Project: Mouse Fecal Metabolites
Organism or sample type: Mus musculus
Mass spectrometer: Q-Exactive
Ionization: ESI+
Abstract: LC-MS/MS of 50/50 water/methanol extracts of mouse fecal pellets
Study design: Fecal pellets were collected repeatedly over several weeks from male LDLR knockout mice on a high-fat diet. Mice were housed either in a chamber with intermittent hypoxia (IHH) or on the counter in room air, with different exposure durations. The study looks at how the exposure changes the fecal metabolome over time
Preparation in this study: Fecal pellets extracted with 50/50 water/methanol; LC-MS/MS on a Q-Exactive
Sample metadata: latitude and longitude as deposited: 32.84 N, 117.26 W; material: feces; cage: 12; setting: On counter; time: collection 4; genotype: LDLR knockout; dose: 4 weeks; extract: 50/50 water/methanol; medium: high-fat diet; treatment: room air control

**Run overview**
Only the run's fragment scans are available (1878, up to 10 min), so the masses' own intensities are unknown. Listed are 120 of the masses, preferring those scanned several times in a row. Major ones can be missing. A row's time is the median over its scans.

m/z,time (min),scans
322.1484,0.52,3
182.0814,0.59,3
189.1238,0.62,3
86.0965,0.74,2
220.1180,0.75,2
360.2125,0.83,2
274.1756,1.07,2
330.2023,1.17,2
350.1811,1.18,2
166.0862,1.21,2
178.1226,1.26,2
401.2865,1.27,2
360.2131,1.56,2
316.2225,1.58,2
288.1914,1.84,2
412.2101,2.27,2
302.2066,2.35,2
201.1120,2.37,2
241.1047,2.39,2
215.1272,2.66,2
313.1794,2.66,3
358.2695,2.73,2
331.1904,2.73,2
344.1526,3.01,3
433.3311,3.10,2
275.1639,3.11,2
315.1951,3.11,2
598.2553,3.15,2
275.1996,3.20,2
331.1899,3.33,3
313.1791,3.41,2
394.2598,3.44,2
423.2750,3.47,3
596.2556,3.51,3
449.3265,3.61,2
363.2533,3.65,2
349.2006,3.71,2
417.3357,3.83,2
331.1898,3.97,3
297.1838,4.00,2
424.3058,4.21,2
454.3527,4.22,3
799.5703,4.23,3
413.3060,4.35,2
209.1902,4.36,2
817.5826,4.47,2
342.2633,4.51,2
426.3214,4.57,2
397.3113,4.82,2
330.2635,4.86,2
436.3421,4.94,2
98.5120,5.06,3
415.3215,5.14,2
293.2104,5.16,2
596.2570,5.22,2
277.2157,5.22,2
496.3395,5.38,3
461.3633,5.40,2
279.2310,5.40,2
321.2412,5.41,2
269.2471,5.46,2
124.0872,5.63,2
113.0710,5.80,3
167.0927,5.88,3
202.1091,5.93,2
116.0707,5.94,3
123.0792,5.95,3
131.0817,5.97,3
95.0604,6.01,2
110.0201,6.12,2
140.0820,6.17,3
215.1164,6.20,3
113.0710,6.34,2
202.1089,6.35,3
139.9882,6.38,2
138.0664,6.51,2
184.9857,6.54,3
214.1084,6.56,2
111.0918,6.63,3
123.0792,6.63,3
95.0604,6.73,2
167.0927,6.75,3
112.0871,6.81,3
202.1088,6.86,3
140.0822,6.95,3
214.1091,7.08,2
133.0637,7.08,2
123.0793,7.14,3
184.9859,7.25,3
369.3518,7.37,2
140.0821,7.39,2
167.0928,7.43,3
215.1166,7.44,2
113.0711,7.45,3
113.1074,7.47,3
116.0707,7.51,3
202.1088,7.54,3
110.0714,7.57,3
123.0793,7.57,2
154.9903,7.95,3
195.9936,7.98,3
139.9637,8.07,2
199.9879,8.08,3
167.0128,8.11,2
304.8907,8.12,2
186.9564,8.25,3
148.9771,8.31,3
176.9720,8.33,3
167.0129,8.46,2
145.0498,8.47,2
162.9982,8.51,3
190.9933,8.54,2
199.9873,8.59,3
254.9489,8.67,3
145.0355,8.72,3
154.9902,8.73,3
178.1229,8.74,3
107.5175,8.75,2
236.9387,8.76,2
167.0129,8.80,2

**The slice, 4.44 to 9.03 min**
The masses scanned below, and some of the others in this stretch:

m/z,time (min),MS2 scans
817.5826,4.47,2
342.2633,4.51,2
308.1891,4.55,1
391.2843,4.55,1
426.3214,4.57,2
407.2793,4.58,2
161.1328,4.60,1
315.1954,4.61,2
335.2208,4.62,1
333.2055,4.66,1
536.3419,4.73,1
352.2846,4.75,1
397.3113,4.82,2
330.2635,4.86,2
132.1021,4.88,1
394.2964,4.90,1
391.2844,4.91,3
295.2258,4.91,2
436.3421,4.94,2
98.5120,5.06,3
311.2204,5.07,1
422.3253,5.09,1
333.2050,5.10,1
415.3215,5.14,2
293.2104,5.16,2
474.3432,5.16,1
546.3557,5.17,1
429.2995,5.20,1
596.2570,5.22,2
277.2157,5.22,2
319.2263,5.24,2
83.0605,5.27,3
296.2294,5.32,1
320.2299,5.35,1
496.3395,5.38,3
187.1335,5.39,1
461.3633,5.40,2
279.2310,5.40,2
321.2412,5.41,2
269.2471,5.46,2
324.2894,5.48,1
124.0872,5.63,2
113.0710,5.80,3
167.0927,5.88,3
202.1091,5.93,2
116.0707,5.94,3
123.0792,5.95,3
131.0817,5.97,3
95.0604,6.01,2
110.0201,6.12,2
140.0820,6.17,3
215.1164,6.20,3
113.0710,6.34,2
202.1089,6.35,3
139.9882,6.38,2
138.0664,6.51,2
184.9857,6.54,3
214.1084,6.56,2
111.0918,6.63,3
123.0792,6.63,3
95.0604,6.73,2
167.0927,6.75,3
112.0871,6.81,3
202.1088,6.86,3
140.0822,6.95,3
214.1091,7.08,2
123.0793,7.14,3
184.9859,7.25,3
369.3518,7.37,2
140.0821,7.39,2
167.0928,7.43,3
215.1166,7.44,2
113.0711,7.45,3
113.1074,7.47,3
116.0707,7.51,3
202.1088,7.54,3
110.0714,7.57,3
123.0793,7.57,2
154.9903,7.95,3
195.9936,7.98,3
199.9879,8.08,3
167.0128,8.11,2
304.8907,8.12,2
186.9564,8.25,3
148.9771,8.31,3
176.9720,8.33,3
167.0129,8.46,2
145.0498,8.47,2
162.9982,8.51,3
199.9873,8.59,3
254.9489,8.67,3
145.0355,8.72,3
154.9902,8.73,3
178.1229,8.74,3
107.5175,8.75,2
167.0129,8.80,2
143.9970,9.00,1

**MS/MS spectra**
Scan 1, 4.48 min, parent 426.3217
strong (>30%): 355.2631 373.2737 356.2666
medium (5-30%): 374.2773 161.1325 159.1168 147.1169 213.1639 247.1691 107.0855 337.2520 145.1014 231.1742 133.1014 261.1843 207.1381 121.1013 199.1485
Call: cholic acid, C24H40O5, [M+NH4]+, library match (level 2). SMILES CC(CCC(=O)O)C1CCC2C3C(O)CC4CC(O)CCC4(C)C3CC(O)C12C.
Peak assignments:
107.0855: C8H11+
133.1014: C10H13+
145.1014: C11H13+
147.1169: C11H15+
159.1168: C12H15+
161.1325: C12H17+
199.1485: C15H19+
213.1639: C16H21+
337.2520: C24H33O+
355.2631: C24H35O2+
373.2737: C24H37O3+ loss of 2 H2O + NH3

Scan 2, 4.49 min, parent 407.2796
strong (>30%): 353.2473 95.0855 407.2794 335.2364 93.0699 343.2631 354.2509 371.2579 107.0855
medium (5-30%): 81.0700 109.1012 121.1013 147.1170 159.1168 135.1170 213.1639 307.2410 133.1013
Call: Ion C24H39O5+, likely [M+H]+ of C24H38O5; structure open. Estimated probability 0.94.
Candidates for C24H38O5 [M+H]+, with the chance of each:
CC(CCC(=O)O)C1CCC2C3C(=O)C(O)C4CC(O)CCC4(C)C3CCC12C, p=0.14
3alpha,12beta-Dihydroxy-11-oxo-5beta-cholan-24-oic Acid, CC(CCC(=O)O)C1CCC2C3CCC4CC(O)CCC4(C)C3C(=O)C(O)C12C, p=0.06
7-Ketodeoxycholic acid, CC(CCC(=O)O)C1CCC2C3C(=O)CC4CC(O)CCC4(C)C3CC(O)C12C, p=0.04
CC(CCC(=O)O)C1CCC2C3CCC4CC(O)CCC4(C)C3CC(=O)OC12C, p=0.04
other, p=0.72
Peak assignments:
81.0700: C6H9+
93.0699: C7H9+
95.0855: C7H11+
107.0855: C8H11+
109.1012: C8H13+
133.1013: C10H13+
135.1170: C10H15+
147.1170: C11H15+
159.1168: C12H15+
213.1639: C16H21+
307.2410: C23H31+
335.2364: C24H31O+
343.2631: C23H35O2+ loss of CH2O2 + H2O
353.2473: C24H33O2+ loss of 3 H2O
371.2579: C24H35O3+ loss of 2 H2O
407.2794: precursor

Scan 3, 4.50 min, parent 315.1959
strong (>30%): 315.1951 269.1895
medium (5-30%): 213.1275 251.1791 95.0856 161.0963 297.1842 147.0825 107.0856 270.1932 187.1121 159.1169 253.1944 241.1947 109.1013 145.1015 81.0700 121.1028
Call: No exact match. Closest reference: 7-hydroxy-1,4a-dimethyl-9-oxo-7-propan-2-yl-2,3,4,4b,5,6,10,10a-octahydrophenanthrene-1-carboxylic acid, CC(C)C1(O)C=C2C(=O)CC3C(C)(C(=O)O)CCCC3(C)C2CC1 ([M+H-H2O]+ 317.2111), shifted by -2.0157 (-H2). That gives C20H27O3+. Treat the relationship as a lead only.
Peak assignments:
81.0700: C6H9+
95.0856: C7H11+
107.0856: C8H11+
109.1013: C8H13+
145.1015: C11H13+
159.1169: C12H15+
161.0963: C11H13O+
187.1121: C13H15O+
213.1275: C15H17O+
241.1947: C18H25+ loss of C2H2O3
251.1791: C19H23+ loss of CH2O2 + H2O
253.1944: C19H25+ loss of CH2O3
269.1895: C19H25O+ loss of CH2O2
297.1842: C20H25O2+ loss of H2O
315.1951: precursor

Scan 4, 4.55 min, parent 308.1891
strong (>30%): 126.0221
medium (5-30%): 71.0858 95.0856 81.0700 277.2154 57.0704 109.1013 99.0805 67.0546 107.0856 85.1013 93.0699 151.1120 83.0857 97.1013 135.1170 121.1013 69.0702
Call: Formula C14H29NO4S, ion [M+H]+. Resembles Tau-C12:0 (CCCCCCCCCCCC(=O)NCCS(=O)(=O)O) but not peak for peak; possibly an isomer. The spectrum does not place double bonds or branches.
Peak assignments:
57.0704: C4H9+
67.0546: C5H7+
69.0702: C5H9+
71.0858: C5H11+
81.0700: C6H9+
83.0857: C6H11+
85.1013: C6H13+
95.0856: C7H11+
97.1013: C7H13+
109.1013: C8H13+
126.0221: C2H8NO3S+

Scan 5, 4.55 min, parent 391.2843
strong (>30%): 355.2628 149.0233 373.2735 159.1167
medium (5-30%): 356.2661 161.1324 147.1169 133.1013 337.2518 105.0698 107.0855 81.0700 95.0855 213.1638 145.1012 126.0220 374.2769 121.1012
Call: The ion is C24H39O4+. Estimated probability 1.00.
Peak assignments:
81.0700: C6H9+
95.0855: C7H11+
105.0698: C8H9+
107.0855: C8H11+
133.1013: C10H13+
145.1012: C11H13+
147.1169: C11H15+
149.0233: C8H5O3+
159.1167: C12H15+
161.1324: C12H17+
213.1638: C16H21+
337.2518: C24H33O+ loss of 3 H2O
355.2628: C24H35O2+ loss of 2 H2O
373.2735: C24H37O3+ loss of H2O

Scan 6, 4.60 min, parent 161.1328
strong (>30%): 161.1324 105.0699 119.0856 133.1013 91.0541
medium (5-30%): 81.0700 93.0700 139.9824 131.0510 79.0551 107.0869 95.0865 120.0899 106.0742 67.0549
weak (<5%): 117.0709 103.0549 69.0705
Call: The ion is C12H17+. Estimated probability 0.99.
Peak assignments:
67.0549: C5H7+ loss of C7H10
69.0705: C5H9+ loss of C7H8
79.0551: C6H7+ loss of C6H10
81.0700: C6H9+ loss of C6H8
91.0541: C7H7+ loss of C5H10
93.0700: C7H9+ loss of C5H8
95.0865: C7H11+ loss of C5H6
103.0549: C8H7+ loss of C4H10
105.0699: C8H9+ loss of C4H8
117.0709: C9H9+ loss of C3H8
119.0856: C9H11+ loss of C3H6
133.1013: C10H13+ loss of C2H4
161.1324: precursor

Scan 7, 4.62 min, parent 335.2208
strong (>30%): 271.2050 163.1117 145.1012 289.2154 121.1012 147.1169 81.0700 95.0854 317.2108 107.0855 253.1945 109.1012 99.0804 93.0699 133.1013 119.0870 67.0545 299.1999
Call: Level 3: C20H30O4 | [M+H]+ | C=CC1(C)CC(O)C2(CCC3C(C)(C(=O)O)CCCC3(C)C2=O)C1 or isomer.
Peak assignments:
107.0855: C8H11+
109.1012: C8H13+
133.1013: C10H13+
145.1012: C11H13+
147.1169: C11H15+
163.1117: C11H15O+
253.1945: C19H25+
271.2050: C19H27O+ loss of CH2O2 + H2O
289.2154: C19H29O2+ loss of CH2O2
299.1999: C20H27O2+ loss of 2 H2O
317.2108: C20H29O3+ loss of H2O

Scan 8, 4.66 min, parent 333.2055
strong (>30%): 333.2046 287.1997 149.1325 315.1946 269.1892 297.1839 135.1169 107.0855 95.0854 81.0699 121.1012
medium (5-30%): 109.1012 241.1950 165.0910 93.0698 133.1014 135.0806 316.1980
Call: Ion C20H29O4+, likely [M+H]+ of C20H28O4; structure open. Estimated probability 0.91.
Candidates for C20H28O4 [M+H]+, with the chance of each:
pinusolidic acid, C=C1CCC2C(C)(C(=O)O)CCCC2(C)C1CCC1=CCOC1=O, p=0.26
CC1CCC2C3(C)CCCC2(OC3=O)C1(C)CCC1=CC(=O)OC1, p=0.07
other, p=0.67
Peak assignments:
81.0699: C6H9+
93.0698: C7H9+
95.0854: C7H11+
107.0855: C8H11+
109.1012: C8H13+
133.1014: C10H13+
135.0806: C9H11O+
135.1169: C10H15+
149.1325: C11H17+
165.0910: C10H13O2+
241.1950: C18H25+ loss of C2H4O4
269.1892: C19H25O+ loss of CH2O2 + H2O
287.1997: C19H27O2+ loss of CH2O2
297.1839: C20H25O2+ loss of 2 H2O
315.1946: C20H27O3+ loss of H2O
333.2046: precursor

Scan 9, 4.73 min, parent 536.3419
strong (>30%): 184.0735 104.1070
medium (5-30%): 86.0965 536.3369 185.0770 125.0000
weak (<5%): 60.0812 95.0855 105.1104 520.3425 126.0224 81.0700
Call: Fragments with one fitting formula: 104.1070 C5H14NO+, 86.0965 C5H12N+. Possible markers: 104.1070 (choline).

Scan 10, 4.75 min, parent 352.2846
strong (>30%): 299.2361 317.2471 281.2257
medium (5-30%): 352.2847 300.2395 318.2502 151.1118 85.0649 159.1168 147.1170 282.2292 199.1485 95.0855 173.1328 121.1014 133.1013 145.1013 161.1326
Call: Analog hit: ChenoDeoxyCholic acid | CC(CCC(=O)O)C1CCC2C3C(O)CC4CC(O)CCC4(C)C3CCC12C | [M+NH4]+ | delta -58.0419 | -C3H6O. Ion C21H38NO3+, neutral C21H34O3. The link is tentative.
Peak assignments:
95.0855: C7H11+
133.1013: C10H13+
145.1013: C11H13+
147.1170: C11H15+
159.1168: C12H15+
161.1326: C12H17+
281.2257: C21H29+
299.2361: C21H31O+ loss of 2 H2O + NH3
317.2471: C21H33O2+ loss of H2O + NH3
352.2847: precursor

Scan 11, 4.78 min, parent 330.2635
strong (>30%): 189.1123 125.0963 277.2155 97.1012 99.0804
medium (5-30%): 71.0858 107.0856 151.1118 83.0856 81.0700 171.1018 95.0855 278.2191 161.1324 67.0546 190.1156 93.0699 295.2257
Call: Ion C18H36NO4+, likely [M+NH4]+ of C18H32O4; structure open. Estimated probability 0.98.
Peak assignments:
67.0546: C5H7+
71.0858: C5H11+
81.0700: C6H9+
83.0856: C6H11+
93.0699: C7H9+
95.0855: C7H11+
97.1012: C7H13+
99.0804: C6H11O+
107.0856: C8H11+
125.0963: C8H13O+
151.1118: C10H15O+
161.1324: C12H17+
171.1018: C9H15O3+
189.1123: C9H17O4+
277.2155: C18H29O2+ loss of 2 H2O + NH3
295.2257: C18H31O3+ loss of H2O + NH3

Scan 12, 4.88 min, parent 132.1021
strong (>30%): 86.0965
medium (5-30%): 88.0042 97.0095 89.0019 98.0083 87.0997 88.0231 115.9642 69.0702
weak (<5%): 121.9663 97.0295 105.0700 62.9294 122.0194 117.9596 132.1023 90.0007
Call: Ion C6H14NO2+, likely [M+H]+ of C6H13NO2; structure open. Estimated probability 0.98. Class: Carboxylic acids and derivatives.
Candidates for C6H13NO2 [M+H]+, with the chance of each:
Leucine, CC(C)CC(N)C(=O)O, p=0.13
Isoleucine, CCC(C)C(N)C(=O)O, p=0.06
Norleucine, CCCCC(N)C(=O)O, p=0.04
other, p=0.77
Peak assignments:
69.0702: C5H9+ loss of CH5NO2
86.0965: C5H12N+ loss of CH2O2
132.1023: precursor

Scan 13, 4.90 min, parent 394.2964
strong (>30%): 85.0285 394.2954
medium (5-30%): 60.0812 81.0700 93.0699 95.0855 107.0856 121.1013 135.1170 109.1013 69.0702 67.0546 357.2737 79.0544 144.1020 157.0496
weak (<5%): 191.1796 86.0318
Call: The ion is C23H40NO4+. Estimated probability 1.00. Class: Fatty Acyls.
Peak assignments:
60.0812: C3H10N+
67.0546: C5H7+
69.0702: C5H9+
79.0544: C6H7+
81.0700: C6H9+
85.0285: C4H5O2+
93.0699: C7H9+
95.0855: C7H11+
107.0856: C8H11+
109.1013: C8H13+
135.1170: C10H15+
144.1020: C7H14NO2+
157.0496: C7H9O4+
191.1796: C14H23+
394.2954: precursor

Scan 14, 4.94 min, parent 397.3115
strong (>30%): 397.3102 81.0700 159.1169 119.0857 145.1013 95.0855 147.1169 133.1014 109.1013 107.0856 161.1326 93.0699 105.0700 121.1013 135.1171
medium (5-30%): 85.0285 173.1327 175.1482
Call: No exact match. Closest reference: 24-oxocholesterol (LMST01010133), CC(C)C(=O)CCC(C)C1CCC2C3CC=C4CC(O)CCC4(C)C3CCC12C ([M+H-H2O]+ 383.3308), shifted by +13.9793 (+O -H2). Ion formula C27H41O2+. Likely change: CH2 oxidized to a carbonyl. The link is tentative.
Peak assignments:
81.0700: C6H9+
85.0285: C4H5O2+
93.0699: C7H9+
95.0855: C7H11+
105.0700: C8H9+
107.0856: C8H11+
109.1013: C8H13+
119.0857: C9H11+
133.1014: C10H13+
135.1171: C10H15+
145.1013: C11H13+
147.1169: C11H15+
159.1169: C12H15+
161.1326: C12H17+
173.1327: C13H17+
175.1482: C13H19+
397.3102: precursor

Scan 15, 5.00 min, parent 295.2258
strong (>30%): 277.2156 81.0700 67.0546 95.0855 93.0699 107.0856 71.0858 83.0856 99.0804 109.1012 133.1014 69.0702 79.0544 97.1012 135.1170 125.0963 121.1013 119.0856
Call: This mass peaks at the same time as that of scan 11, and together they fit one molecule, C18H32O4, as [M+NH4]+ there and [M+H-H2O]+ here. From this scan alone: [M+H]+ of FA 18:3;O, C18H30O3; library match, given at the level the spectrum supports.
Peak assignments:
67.0546: C5H7+
69.0702: C5H9+
71.0858: C5H11+
79.0544: C6H7+
81.0700: C6H9+
83.0856: C6H11+
93.0699: C7H9+
95.0855: C7H11+
97.1012: C7H13+
99.0804: C6H11O+
107.0856: C8H11+
109.1012: C8H13+
119.0856: C9H11+
125.0963: C8H13O+
133.1014: C10H13+
135.1170: C10H15+
277.2156: C18H29O2+ loss of H2O

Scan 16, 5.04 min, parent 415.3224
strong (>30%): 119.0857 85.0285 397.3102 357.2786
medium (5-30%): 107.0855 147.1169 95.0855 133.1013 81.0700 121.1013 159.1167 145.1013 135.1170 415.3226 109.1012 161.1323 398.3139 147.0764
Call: The ion is C27H43O3+. Estimated probability 1.00.
Peak assignments:
81.0700: C6H9+
85.0285: C4H5O2+
95.0855: C7H11+
107.0855: C8H11+
109.1012: C8H13+
119.0857: C9H11+
133.1013: C10H13+
135.1170: C10H15+
145.1013: C11H13+
147.1169: C11H15+
159.1167: C12H15+
161.1323: C12H17+
357.2786: C24H37O2+ loss of C3H6O
397.3102: C27H41O2+ loss of H2O
415.3226: precursor

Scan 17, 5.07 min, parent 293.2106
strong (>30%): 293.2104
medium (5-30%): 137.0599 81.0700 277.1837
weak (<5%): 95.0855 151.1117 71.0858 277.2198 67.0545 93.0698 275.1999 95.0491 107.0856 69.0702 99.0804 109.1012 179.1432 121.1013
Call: The ion is C18H29O3+. Estimated probability 1.00.
Peak assignments:
67.0545: C5H7+
69.0702: C5H9+
71.0858: C5H11+
81.0700: C6H9+
93.0698: C7H9+
95.0491: C6H7O+
95.0855: C7H11+
99.0804: C6H11O+
107.0856: C8H11+
109.1012: C8H13+
137.0599: C8H9O2+
151.1117: C10H15O+
179.1432: C12H19O+
275.1999: C18H27O2+ loss of H2O
293.2104: precursor

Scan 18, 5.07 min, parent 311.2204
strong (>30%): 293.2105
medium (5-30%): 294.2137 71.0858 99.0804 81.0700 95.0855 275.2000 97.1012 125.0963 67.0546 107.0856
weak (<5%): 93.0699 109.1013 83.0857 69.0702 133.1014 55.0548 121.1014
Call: Ion C18H31O4+, likely [M+H]+ of C18H30O4; structure open. Estimated probability 0.70.
Peak assignments:
67.0546: C5H7+
71.0858: C5H11+
81.0700: C6H9+
83.0857: C6H11+
93.0699: C7H9+
95.0855: C7H11+
97.1012: C7H13+
99.0804: C6H11O+
107.0856: C8H11+
109.1013: C8H13+
125.0963: C8H13O+
275.2000: C18H27O2+ loss of 2 H2O
293.2105: C18H29O3+ loss of H2O

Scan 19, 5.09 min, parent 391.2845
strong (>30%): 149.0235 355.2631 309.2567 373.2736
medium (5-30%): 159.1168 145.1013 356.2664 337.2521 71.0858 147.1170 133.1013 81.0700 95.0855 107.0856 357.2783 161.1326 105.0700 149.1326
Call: The ion is C24H39O4+. Estimated probability 1.00.
Peak assignments:
71.0858: C5H11+
81.0700: C6H9+
95.0855: C7H11+
105.0700: C8H9+
107.0856: C8H11+
133.1013: C10H13+
145.1013: C11H13+
147.1170: C11H15+
149.0235: C8H5O3+
149.1326: C11H17+
159.1168: C12H15+
161.1326: C12H17+
309.2567: C23H33+
337.2521: C24H33O+ loss of 3 H2O
355.2631: C24H35O2+ loss of 2 H2O
373.2736: C24H37O3+ loss of H2O

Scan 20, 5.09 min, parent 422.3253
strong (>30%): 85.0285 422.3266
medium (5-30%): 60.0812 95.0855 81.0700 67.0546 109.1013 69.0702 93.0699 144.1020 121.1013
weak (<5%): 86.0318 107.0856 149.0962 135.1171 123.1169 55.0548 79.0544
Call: Fragments are those of a acylcarnitine. Mass fits CAR 18:3, C25H43NO4, as [M+H]+.
Peak assignments:
60.0812: C3H10N+
67.0546: C5H7+
69.0702: C5H9+
81.0700: C6H9+
85.0285: C4H5O2+
93.0699: C7H9+
95.0855: C7H11+
107.0856: C8H11+
109.1013: C8H13+
144.1020: C7H14NO2+
422.3266: precursor

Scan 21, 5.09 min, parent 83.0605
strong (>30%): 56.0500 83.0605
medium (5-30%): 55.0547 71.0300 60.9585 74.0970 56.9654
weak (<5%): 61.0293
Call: Ion C4H7N2+, likely [M+H]+ of C4H6N2; structure open. Estimated probability 0.95.
Candidates for C4H6N2 [M+H]+, with the chance of each:
Fomepizole, Cc1cn[nH]c1, p=0.48
4-methylimidazole, Cc1cnc[nH]1, p=0.06
other, p=0.46
Peak assignments:
56.0500: C3H6N+ loss of HCN
83.0605: precursor

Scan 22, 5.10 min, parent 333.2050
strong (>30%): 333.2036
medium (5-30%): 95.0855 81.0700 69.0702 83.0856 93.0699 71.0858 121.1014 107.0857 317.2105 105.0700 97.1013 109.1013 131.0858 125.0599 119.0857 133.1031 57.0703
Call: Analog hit: FA 18:4;O | [M+H-H2O]+ | delta +58.0055 | +C2H2O2. That gives C20H29O4+. Treat the relationship as a lead only.
Peak assignments:
69.0702: C5H9+
81.0700: C6H9+
83.0856: C6H11+
93.0699: C7H9+
95.0855: C7H11+
97.1013: C7H13+
105.0700: C8H9+
107.0857: C8H11+
109.1013: C8H13+
119.0857: C9H11+
125.0599: C7H9O2+
131.0858: C10H11+
333.2036: precursor

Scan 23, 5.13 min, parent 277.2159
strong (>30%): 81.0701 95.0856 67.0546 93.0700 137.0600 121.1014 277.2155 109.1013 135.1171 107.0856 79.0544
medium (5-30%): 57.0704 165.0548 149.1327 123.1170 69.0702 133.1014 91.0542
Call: The ion is C18H29O2+. Estimated probability 1.00.
Peak assignments:
57.0704: C4H9+
67.0546: C5H7+
69.0702: C5H9+
79.0544: C6H7+
81.0701: C6H9+
91.0542: C7H7+
93.0700: C7H9+
95.0856: C7H11+
107.0856: C8H11+
109.1013: C8H13+
123.1170: C9H15+
133.1014: C10H13+
135.1171: C10H15+
137.0600: C8H9O2+
149.1327: C11H17+
277.2155: precursor

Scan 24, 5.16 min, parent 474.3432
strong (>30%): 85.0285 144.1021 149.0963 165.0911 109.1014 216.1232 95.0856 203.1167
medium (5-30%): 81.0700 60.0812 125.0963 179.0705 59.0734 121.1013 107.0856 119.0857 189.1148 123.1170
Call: Tentative formulas, best first: C25H48NO7+, score 0.53. Assuming C25H48NO7+: peaks explained: 216.1232 C10H18NO4+, 179.0705 C10H11O3+, 165.0911 C10H13O2+, 149.0963 C10H13O+, 144.1021 C7H14NO2+, 125.0963 C8H13O+, 123.1170 C9H15+, 119.0857 C9H11+, 109.1014 C8H13+, 107.0856 C8H11+, 95.0856 C7H11+, 85.0285 C4H5O2+, 81.0700 C6H9+, 60.0812 C3H10N+.

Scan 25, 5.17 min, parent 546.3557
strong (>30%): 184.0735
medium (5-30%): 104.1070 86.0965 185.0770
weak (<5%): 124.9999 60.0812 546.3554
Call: LPC 20:3, C28H52NO7P, [M+H]+; lysophosphatidylcholine by its class-specific fragments. Double-bond position and branching are not determined.
Peak assignments:
86.0965: C5H12N+
104.1070: C5H14NO+
124.9999: C2H6O4P+
184.0735: C5H15NO4P+
546.3554: precursor

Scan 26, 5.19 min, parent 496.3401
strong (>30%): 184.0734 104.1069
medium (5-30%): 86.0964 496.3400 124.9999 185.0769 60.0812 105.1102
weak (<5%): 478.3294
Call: [M+H]+ of LPC 16:0, C24H50NO7P (rule-based lipid annotation).
Peak assignments:
60.0812: C3H10N+
86.0964: C5H12N+
104.1069: C5H14NO+
124.9999: C2H6O4P+
184.0734: C5H15NO4P+
496.3400: precursor

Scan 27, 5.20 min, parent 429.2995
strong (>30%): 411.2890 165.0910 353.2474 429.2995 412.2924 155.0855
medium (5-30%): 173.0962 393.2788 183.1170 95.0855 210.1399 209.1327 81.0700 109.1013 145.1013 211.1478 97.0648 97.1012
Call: The ion is C27H41O4+. Estimated probability 1.00.
Peak assignments:
81.0700: C6H9+
95.0855: C7H11+
97.0648: C6H9O+
97.1012: C7H13+
109.1013: C8H13+
145.1013: C11H13+
155.0855: C12H11+
165.0910: C10H13O2+
173.0962: C12H13O+
183.1170: C14H15+
209.1327: C16H17+
210.1399: C16H18+•
211.1478: C16H19+
353.2474: C24H33O2+ loss of C3H8O2
393.2788: C27H37O2+ loss of 2 H2O
411.2890: C27H39O3+ loss of H2O
429.2995: precursor

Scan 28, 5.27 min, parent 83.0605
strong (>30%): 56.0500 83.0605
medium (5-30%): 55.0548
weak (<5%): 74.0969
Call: Ion C4H7N2+, likely [M+H]+ of C4H6N2; structure open. Estimated probability 0.97.
Candidates for C4H6N2 [M+H]+, with the chance of each:
Fomepizole, Cc1cn[nH]c1, p=0.38
4-methylimidazole, Cc1cnc[nH]1, p=0.07
other, p=0.55
Peak assignments:
56.0500: C3H6N+ loss of HCN
83.0605: precursor

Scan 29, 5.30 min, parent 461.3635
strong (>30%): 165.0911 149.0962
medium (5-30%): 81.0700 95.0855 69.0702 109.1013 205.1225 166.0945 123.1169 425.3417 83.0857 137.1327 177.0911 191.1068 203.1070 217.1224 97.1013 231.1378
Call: The ion is C29H49O4+. Estimated probability 1.00.
Peak assignments:
69.0702: C5H9+
81.0700: C6H9+
83.0857: C6H11+
95.0855: C7H11+
97.1013: C7H13+
109.1013: C8H13+
123.1169: C9H15+
137.1327: C10H17+
149.0962: C10H13O+
165.0911: C10H13O2+
177.0911: C11H13O2+
191.1068: C12H15O2+
203.1070: C13H15O2+
205.1225: C13H17O2+
217.1224: C14H17O2+
231.1378: C15H19O2+
425.3417: C29H45O2+ loss of 2 H2O

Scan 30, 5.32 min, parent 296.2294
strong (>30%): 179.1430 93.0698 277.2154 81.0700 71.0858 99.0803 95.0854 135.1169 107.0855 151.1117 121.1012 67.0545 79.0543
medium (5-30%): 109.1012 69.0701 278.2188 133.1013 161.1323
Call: Tentatively the lipid FA 18:3;O (C18H30O3, [M+H]+). What was isolated is the M+1 isotope of that ion. Estimated probability 0.52.

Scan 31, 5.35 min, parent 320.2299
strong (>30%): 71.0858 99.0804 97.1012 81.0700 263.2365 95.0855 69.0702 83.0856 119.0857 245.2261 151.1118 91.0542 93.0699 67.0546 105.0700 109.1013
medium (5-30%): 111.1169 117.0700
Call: Tentative composition C20H31O3+. What was isolated is the M+1 isotope of that ion. Estimated probability 0.81.

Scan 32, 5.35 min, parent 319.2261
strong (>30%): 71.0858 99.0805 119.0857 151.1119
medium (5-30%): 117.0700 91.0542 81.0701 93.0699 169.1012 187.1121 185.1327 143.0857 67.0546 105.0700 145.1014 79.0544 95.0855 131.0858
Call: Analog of 9-hydroxy-1,4a-dimethyl-7-propan-2-yl-2,3,4,9,10,10a-hexahydrophenanthrene-1-carboxylic acid (CC(C)c1ccc2c(c1)C(O)CC1C(C)(C(=O)O)CCCC21C); mass difference +2.0157, +H2. Ion C20H31O3+, neutral C20H30O3. Treat the relationship as a lead only.
Peak assignments:
67.0546: C5H7+
71.0858: C5H11+
79.0544: C6H7+
81.0701: C6H9+
91.0542: C7H7+
93.0699: C7H9+
95.0855: C7H11+
105.0700: C8H9+
117.0700: C9H9+
119.0857: C9H11+
131.0858: C10H11+
143.0857: C11H11+
145.1014: C11H13+
151.1119: C10H15O+
169.1012: C13H13+
185.1327: C14H17+
187.1121: C13H15O+

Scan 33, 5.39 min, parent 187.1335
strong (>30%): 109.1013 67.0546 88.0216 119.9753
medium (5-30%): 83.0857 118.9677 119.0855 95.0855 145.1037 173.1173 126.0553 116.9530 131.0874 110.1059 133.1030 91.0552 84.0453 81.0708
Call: Ion C10H19O3+, likely [M+H]+ of C10H18O3; structure open. This scan alone may not settle the call. Estimated probability 0.92.
Candidates for C10H18O3 [M+H]+, with the chance of each:
Methyl 9-oxononanoate, COC(=O)CCCCCCCC=O, p=0.30
other, p=0.70
Peak assignments:
67.0546: C5H7+
81.0708: C6H9+
83.0857: C6H11+
91.0552: C7H7+
95.0855: C7H11+ loss of C3H8O3
109.1013: C8H13+ loss of C2H6O3
119.0855: C9H11+
173.1173: C9H17O3+ loss of CH2

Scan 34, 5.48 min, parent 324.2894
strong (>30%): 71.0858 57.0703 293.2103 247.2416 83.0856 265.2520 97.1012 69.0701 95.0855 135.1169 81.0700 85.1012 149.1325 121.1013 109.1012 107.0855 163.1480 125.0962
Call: The ion is C20H38NO2+. Estimated probability 0.98.
Peak assignments:
57.0703: C4H9+
69.0701: C5H9+
71.0858: C5H11+
81.0700: C6H9+
83.0856: C6H11+
85.1012: C6H13+
95.0855: C7H11+
97.1012: C7H13+
107.0855: C8H11+
109.1012: C8H13+
125.0962: C8H13O+
135.1169: C10H15+
149.1325: C11H17+
163.1480: C12H19+
247.2416: C18H31+ loss of C2H7NO2
265.2520: C18H33O+ loss of C2H5NO

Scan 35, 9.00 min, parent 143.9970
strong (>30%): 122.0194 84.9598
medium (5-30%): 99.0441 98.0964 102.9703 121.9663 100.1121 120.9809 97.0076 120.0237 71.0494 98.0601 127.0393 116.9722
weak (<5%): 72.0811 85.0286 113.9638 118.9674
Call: Reads as inorganic or metal-containing ion. This scan alone may not settle the call. Estimated probability 0.78.

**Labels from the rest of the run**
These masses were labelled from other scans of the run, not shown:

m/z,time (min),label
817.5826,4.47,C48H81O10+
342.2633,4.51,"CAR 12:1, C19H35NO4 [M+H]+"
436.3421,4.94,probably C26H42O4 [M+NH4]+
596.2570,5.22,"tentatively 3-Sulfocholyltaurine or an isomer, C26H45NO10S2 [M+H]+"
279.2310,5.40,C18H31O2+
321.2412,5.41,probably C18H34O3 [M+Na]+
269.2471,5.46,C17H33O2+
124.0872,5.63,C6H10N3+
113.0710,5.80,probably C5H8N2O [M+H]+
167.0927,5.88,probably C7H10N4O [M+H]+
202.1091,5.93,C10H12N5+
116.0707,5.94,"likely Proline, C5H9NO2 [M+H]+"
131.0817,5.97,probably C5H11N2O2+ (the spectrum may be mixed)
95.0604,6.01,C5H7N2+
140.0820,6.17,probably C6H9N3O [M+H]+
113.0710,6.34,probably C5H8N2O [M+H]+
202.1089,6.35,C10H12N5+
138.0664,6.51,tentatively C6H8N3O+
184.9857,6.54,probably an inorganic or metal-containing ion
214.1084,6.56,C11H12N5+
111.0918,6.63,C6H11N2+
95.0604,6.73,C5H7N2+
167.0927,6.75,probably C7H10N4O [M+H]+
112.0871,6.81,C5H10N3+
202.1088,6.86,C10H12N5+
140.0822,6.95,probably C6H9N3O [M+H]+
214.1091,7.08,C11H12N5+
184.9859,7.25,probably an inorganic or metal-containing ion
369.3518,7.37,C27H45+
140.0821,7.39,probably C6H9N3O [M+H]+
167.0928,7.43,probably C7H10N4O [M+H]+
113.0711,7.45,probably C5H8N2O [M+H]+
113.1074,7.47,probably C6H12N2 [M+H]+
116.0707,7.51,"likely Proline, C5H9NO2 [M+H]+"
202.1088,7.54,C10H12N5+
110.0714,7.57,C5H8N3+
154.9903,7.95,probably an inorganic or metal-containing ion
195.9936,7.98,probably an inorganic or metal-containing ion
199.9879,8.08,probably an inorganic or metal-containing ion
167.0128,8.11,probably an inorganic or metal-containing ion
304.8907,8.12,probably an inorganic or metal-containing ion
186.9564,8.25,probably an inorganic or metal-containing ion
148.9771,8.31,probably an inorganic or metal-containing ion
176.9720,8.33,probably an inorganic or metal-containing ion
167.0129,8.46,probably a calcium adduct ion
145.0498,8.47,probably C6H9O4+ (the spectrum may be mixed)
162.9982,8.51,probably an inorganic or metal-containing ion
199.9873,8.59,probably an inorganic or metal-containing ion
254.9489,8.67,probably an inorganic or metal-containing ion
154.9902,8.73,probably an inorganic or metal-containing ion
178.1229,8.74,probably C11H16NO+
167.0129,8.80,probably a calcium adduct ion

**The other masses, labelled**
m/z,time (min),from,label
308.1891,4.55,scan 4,"tentatively Tau-C12:0 or an isomer, C14H29NO4S [M+H]+"
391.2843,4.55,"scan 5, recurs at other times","C24H39O4+ (perhaps background, or a peak's tail)"
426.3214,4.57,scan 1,"putatively cholic acid, C24H40O5 [M+NH4]+"
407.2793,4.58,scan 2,probably C24H38O5 [M+H]+
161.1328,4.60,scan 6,C12H17+
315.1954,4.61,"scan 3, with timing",probably [M+H-H2O]+ of the molecule that gives 333.2055 (C20H28O4)
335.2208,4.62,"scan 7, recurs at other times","tentatively C=CC1(C)CC(O)C2(CCC3C(C)(C(=O)O)CCCC3(C)C2=O)C1 or an isomer, C20H30O4 [M+H]+ (perhaps background, or a peak's tail)"
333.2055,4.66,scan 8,probably C20H28O4 [M+H]+
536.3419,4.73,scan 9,no label
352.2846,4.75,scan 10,probably C21H34O3 [M+NH4]+
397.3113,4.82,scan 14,C27H41O2+
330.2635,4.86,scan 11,probably C18H32O4 [M+NH4]+
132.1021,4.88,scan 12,probably C6H13NO2 [M+H]+
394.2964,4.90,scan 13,C23H40NO4+
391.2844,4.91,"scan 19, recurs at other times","C24H39O4+ (perhaps background, or a peak's tail)"
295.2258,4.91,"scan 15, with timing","putatively FA 18:3;O, C18H30O3 [M+H]+, though it may just be [M+H-H2O]+ of the molecule that gives 330.2635 (C18H32O4)"
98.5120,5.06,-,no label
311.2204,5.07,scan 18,probably C18H30O4 [M+H]+
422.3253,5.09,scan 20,"CAR 18:3, C25H43NO4 [M+H]+"
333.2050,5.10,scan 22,C20H29O4+
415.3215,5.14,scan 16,C27H43O3+
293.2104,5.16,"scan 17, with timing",probably [M+H-H2O]+ of the molecule that gives 311.2204 (C18H30O4)
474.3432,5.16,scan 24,no label
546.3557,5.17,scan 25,"LPC 20:3, C28H52NO7P [M+H]+"
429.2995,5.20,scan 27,C27H41O4+
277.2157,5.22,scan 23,C18H29O2+
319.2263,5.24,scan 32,C20H31O3+
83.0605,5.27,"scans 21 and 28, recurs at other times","probably C4H6N2 [M+H]+ (perhaps background, or a peak's tail)"
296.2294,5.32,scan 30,perhaps an isotope peak of C18H31O3+
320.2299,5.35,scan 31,perhaps an isotope peak of C20H31O3+
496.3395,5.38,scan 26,"LPC 16:0, C24H50NO7P [M+H]+"
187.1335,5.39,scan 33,probably C10H18O3 [M+H]+
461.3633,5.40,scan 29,C29H49O4+
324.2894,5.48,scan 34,C20H38NO2+
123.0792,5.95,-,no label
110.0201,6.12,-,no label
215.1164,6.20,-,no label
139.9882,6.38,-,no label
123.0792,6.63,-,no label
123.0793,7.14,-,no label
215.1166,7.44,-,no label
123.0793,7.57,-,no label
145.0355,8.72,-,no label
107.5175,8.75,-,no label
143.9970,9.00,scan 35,probably an inorganic or metal-containing ion

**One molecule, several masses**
- At 4.66 min, 2 masses probably come from one molecule, C20H28O4: 333.2055 [M+H]+ and 315.1954 [M+H-H2O]+.
- At 5.07 min, 2 masses probably come from one molecule, C18H30O4: 311.2204 [M+H]+ and 293.2104 [M+H-H2O]+.